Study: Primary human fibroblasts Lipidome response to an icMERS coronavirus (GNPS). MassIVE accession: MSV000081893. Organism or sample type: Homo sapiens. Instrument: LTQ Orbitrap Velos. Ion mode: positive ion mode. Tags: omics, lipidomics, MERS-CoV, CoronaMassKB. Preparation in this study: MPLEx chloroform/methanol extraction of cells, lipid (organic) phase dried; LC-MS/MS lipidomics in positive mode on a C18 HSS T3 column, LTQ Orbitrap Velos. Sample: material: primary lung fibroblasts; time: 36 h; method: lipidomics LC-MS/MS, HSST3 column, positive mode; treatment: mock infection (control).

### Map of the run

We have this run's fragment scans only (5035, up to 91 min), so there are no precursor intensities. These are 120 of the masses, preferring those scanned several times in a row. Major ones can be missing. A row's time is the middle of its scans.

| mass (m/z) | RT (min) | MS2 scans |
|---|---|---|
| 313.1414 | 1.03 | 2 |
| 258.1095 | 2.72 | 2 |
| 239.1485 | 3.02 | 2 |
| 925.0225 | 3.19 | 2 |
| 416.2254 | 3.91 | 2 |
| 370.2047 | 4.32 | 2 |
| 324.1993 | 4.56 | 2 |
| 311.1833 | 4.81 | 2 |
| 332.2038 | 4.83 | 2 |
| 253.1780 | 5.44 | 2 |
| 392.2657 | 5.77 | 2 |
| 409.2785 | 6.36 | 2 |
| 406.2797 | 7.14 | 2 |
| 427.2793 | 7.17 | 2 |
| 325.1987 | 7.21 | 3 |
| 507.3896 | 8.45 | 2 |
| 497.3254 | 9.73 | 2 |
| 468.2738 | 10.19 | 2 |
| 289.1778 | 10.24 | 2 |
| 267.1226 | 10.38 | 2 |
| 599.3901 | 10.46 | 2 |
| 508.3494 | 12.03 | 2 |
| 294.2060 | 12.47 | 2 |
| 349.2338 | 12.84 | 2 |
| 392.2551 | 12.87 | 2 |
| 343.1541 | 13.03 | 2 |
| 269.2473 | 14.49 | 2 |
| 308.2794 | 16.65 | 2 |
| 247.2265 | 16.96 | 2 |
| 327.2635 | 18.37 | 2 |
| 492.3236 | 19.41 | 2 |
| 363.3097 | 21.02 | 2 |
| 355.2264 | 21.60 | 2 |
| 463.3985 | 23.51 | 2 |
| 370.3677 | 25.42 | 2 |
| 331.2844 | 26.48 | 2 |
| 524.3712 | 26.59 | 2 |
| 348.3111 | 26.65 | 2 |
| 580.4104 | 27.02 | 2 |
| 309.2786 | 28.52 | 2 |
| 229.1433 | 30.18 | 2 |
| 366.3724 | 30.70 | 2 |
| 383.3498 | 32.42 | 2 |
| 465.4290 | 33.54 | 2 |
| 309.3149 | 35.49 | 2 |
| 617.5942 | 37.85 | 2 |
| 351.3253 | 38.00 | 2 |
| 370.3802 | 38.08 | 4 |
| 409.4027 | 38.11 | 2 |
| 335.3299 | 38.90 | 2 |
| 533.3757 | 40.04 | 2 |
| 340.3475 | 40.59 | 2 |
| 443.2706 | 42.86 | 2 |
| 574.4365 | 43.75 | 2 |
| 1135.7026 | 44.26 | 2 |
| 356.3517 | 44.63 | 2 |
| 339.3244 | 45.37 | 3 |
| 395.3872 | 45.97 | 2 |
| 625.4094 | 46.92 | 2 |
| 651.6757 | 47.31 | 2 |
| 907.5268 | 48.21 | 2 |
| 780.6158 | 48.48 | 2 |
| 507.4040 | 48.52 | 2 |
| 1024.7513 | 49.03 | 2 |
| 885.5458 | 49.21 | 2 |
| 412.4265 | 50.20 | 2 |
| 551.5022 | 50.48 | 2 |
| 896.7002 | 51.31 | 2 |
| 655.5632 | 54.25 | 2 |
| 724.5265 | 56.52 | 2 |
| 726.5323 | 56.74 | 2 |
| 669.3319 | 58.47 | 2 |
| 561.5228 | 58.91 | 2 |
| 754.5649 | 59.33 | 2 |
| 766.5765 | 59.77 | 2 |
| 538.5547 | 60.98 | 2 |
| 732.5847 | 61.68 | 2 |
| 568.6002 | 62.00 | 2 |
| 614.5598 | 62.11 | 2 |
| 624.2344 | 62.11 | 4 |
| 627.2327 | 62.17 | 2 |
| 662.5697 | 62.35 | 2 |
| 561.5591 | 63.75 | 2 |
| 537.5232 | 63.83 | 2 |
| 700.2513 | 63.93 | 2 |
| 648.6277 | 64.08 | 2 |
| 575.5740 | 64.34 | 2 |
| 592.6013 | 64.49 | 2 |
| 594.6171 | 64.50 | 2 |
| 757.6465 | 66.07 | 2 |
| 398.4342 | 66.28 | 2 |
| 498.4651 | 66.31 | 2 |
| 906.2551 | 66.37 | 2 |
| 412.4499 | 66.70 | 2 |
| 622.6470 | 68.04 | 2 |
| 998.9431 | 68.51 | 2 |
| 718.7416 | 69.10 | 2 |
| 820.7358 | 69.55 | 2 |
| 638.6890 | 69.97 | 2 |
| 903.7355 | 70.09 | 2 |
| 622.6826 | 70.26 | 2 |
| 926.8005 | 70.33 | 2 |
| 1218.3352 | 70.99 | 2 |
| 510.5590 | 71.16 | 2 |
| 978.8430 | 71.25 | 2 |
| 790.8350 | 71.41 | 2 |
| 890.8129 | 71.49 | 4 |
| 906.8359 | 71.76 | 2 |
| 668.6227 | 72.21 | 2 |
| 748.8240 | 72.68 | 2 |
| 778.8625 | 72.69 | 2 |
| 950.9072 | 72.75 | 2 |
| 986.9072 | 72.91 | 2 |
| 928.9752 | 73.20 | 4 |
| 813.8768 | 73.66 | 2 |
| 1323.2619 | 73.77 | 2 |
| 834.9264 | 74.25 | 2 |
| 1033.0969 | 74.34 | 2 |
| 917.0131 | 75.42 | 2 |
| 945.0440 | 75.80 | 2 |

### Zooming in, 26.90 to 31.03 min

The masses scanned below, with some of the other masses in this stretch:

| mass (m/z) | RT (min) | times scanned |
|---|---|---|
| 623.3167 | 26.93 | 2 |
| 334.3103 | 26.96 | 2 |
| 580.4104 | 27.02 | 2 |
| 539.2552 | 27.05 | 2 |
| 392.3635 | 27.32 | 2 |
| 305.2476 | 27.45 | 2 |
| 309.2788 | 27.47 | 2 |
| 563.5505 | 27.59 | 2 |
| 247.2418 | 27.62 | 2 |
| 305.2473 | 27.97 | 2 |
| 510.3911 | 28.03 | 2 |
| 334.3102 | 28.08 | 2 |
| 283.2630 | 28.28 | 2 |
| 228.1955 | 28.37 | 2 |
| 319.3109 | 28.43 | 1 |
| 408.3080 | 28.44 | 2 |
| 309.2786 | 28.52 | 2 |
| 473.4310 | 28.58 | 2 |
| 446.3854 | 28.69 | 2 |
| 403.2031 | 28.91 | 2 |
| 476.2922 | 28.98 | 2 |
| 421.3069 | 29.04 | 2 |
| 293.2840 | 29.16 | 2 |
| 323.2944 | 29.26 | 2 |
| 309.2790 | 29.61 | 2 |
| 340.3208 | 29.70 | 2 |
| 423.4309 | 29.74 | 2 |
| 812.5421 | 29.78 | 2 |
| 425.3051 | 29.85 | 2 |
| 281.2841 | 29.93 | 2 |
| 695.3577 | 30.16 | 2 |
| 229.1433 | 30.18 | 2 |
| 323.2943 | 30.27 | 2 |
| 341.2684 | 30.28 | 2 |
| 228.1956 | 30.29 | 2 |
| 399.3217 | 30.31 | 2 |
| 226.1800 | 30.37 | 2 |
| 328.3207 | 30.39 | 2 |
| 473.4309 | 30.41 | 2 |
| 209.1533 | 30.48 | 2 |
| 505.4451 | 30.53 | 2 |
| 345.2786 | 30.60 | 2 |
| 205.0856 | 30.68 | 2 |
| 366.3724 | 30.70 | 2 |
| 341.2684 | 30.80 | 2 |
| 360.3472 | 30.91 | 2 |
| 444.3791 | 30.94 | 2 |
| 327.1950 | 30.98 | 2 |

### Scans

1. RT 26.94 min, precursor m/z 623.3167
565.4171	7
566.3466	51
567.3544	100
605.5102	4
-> Formula candidates: C31H52KO10+ 0.10.

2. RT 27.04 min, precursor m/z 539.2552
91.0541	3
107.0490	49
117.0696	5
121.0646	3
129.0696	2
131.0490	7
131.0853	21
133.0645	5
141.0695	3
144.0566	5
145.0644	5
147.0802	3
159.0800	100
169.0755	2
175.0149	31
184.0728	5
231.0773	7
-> Small ions: 131.0853 C10H11+, 117.0696 C9H9+.

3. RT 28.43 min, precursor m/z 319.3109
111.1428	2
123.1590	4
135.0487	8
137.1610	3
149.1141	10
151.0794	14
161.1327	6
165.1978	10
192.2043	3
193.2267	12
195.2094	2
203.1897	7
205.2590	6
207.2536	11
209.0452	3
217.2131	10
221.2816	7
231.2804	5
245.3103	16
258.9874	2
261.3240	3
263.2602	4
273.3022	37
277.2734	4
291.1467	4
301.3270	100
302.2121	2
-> Neutral losses: C2H2O3 to 245.3103. Small ions: 161.1327 C12H17+.

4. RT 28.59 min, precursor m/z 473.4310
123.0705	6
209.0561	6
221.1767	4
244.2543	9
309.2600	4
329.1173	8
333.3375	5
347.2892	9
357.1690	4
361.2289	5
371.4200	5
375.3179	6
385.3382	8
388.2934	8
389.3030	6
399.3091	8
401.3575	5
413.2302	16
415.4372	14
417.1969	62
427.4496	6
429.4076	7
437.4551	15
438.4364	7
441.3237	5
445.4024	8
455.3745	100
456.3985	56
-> Ion formula probably C27H57N2O4+.

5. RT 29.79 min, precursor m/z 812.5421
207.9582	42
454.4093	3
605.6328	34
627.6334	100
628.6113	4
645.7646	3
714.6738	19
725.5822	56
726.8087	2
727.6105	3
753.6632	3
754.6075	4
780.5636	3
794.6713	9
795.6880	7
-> Ion formula probably C44H79NO10P+. Much of the strong signal is not assigned to this ion.

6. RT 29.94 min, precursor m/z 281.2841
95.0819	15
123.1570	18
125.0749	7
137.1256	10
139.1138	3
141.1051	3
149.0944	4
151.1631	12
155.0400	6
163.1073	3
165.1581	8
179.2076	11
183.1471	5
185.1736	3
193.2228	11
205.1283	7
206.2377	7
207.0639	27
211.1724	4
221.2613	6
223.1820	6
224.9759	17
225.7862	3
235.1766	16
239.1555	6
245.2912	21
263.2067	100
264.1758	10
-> The ion is C19H37O+. This scan alone may not settle the call.

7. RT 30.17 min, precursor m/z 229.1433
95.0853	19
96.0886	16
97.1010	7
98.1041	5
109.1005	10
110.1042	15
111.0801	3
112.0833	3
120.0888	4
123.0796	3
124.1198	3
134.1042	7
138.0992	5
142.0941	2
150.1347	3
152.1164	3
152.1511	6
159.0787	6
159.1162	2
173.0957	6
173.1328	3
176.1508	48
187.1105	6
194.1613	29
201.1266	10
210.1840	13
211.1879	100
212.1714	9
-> Ion formula probably C12H21O4+. This spectrum alone may not be enough to confirm it.

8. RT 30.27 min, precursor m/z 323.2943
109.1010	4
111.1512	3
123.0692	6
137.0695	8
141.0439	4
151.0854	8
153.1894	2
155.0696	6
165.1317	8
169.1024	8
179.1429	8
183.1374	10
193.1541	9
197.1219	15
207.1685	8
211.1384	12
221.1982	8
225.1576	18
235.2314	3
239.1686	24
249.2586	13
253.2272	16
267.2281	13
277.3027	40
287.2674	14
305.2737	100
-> The ion is C21H39O2+. This scan alone may not settle the call. Much of the strong signal is not assigned to this ion.

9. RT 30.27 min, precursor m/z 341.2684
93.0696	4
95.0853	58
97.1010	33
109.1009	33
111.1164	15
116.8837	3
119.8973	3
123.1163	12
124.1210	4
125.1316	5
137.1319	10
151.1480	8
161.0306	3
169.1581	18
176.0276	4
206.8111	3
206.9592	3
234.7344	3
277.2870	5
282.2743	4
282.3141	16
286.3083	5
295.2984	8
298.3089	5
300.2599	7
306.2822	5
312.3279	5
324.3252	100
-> Ion formula probably C20H37O4+. This ion alone may not settle the call. Confidence 0.75.
Peaks:
- 169.1581 = C11H21O+
- 151.1480 = C11H19+
- 137.1319 = C10H17+
- 125.1316 = C9H17+
- 123.1163 = C9H15+
- 111.1164 = C8H15+
- 109.1009 = C8H13+
- 97.1010 = C7H13+
- 95.0853 = C7H11+

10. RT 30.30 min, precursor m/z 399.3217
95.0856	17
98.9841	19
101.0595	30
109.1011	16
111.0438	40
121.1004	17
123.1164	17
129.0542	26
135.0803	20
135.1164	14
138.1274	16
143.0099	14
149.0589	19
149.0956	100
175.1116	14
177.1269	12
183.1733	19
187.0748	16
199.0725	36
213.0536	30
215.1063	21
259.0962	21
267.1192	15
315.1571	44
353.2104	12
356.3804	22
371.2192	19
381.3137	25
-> Small ions: 138.1274 C9H16N+, 135.1164 C10H15+, 123.1164 C9H15+, 121.1004 C9H13+, 109.1011 C8H13+, 95.0856 C7H11+.

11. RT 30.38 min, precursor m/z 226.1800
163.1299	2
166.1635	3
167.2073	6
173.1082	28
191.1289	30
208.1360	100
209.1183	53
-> Ion formula probably C13H24NO2+. This scan alone may not settle the call. Much of the strong signal is not assigned to this ion.

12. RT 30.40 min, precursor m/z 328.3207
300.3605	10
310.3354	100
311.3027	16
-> The ion is C20H42NO2+. Much of the strong signal is not assigned to this ion.

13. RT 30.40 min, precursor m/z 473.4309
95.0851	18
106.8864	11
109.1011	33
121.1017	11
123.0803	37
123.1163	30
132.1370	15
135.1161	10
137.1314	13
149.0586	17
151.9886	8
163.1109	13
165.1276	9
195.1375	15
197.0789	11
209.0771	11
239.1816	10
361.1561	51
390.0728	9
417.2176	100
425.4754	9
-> Small ions: 165.1276 C11H17O+, 135.1161 C10H15+, 132.1370 C7H18NO+, 123.1163 C9H15+, 121.1017 C9H13+, 109.1011 C8H13+, 95.0851 C7H11+.

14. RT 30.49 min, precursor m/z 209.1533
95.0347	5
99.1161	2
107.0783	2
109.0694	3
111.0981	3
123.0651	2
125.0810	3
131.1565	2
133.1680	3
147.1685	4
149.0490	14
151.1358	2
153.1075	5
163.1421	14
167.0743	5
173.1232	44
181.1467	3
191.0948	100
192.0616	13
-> The ion is C13H21O2+. This scan alone may not settle the call. Much of the strong signal is not assigned to this ion.

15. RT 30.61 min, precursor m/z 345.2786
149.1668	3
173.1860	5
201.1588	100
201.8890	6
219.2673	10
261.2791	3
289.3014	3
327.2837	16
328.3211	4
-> The ion is C23H37O2+. This scan alone may not settle the call.

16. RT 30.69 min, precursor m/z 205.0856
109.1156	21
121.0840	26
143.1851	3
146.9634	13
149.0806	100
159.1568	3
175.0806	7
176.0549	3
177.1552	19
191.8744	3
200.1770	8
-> The ion is C12H13O3+. This scan alone may not settle the call. Much of the strong signal is not assigned to this ion.

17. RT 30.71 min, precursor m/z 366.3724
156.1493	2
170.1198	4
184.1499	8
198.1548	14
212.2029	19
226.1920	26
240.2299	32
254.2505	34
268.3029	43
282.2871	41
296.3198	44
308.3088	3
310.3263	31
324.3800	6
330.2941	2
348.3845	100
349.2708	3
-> The ion is C24H48NO+. This scan alone may not settle the call. Much of the strong signal is not assigned to this ion.

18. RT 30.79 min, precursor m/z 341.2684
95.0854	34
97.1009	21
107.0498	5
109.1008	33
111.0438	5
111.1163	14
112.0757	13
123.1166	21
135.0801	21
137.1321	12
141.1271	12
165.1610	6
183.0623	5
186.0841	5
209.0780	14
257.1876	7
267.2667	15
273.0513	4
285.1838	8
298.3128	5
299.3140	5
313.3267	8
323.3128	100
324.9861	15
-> Neutral losses: C2H2O3 to 267.2667. Small ions: 137.1321 C10H17+, 123.1166 C9H15+, 111.1163 C8H15+, 109.1008 C8H13+, 97.1009 C7H13+, 95.0854 C7H11+.

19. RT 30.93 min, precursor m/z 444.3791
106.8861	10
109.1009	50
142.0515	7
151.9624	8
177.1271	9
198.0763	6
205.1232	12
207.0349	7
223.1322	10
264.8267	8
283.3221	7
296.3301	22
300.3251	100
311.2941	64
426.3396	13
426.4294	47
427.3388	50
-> Formula candidates: C24H50N3O4+ 0.55. If right, neutral C24H49N3O4, [M+H]+. Under C24H50N3O4+: fragments: 311.2941 C20H39O2+, 300.3251 C19H42NO+, 296.3301 C20H42N+, 223.1322 C13H19O3+, 205.1232 C13H17O2+, 198.0763 C9H12NO4+, 177.1271 C12H17O+, 109.1009 C8H13+.

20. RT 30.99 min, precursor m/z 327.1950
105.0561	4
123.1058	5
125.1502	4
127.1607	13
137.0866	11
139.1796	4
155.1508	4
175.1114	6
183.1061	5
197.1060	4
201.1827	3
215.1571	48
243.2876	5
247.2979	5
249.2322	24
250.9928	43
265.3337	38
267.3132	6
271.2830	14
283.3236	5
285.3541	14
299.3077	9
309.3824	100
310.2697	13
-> The ion is C21H27O3+. This scan alone may not settle the call.

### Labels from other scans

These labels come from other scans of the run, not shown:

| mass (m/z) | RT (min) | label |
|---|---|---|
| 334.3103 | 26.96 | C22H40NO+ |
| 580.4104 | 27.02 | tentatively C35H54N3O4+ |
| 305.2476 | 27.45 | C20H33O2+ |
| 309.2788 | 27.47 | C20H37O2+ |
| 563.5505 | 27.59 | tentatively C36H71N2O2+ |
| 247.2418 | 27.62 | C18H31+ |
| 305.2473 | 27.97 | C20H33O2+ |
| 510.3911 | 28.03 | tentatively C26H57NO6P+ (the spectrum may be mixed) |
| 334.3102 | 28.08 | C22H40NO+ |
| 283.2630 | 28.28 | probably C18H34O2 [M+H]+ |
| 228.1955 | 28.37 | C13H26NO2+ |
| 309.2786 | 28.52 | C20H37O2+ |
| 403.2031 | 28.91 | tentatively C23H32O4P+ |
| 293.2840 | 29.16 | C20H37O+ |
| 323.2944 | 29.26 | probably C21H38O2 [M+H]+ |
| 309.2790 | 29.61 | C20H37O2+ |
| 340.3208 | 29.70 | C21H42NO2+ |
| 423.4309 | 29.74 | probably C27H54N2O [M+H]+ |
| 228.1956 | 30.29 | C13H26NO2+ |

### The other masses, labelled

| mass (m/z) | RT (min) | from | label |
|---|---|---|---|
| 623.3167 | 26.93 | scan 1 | not assigned |
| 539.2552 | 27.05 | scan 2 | not assigned |
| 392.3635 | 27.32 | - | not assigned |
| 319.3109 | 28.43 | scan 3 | not assigned |
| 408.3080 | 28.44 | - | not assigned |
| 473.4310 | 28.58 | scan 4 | tentatively C27H57N2O4+ |
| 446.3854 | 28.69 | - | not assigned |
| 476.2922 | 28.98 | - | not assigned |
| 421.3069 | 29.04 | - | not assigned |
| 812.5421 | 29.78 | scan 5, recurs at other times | tentatively C44H79NO10P+ (the spectrum may be mixed) (perhaps background, or a peak's tail) |
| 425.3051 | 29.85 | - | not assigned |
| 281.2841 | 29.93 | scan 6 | probably C19H37O+ |
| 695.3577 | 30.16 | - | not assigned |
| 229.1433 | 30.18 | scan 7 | tentatively C12H21O4+ |
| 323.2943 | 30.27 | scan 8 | probably C21H39O2+ (the spectrum may be mixed) |
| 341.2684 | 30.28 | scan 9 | tentatively C20H37O4+ |
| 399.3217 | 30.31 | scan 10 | not assigned |
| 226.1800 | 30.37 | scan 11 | tentatively C13H24NO2+ (the spectrum may be mixed) |
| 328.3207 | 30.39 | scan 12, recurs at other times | probably C20H42NO2+ (the spectrum may be mixed) (perhaps background, or a peak's tail) |
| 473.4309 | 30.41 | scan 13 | not assigned |
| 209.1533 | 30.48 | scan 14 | probably C13H21O2+ (the spectrum may be mixed) |
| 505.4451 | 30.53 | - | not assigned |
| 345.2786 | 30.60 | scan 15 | probably C23H37O2+ |
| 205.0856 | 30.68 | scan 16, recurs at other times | probably C12H13O3+ (the spectrum may be mixed) (perhaps background, or a peak's tail) |
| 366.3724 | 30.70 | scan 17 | probably C24H48NO+ (the spectrum may be mixed) |
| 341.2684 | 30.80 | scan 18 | not assigned |
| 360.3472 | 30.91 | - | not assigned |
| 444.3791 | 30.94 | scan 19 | not assigned |
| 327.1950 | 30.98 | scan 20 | probably C21H27O3+ |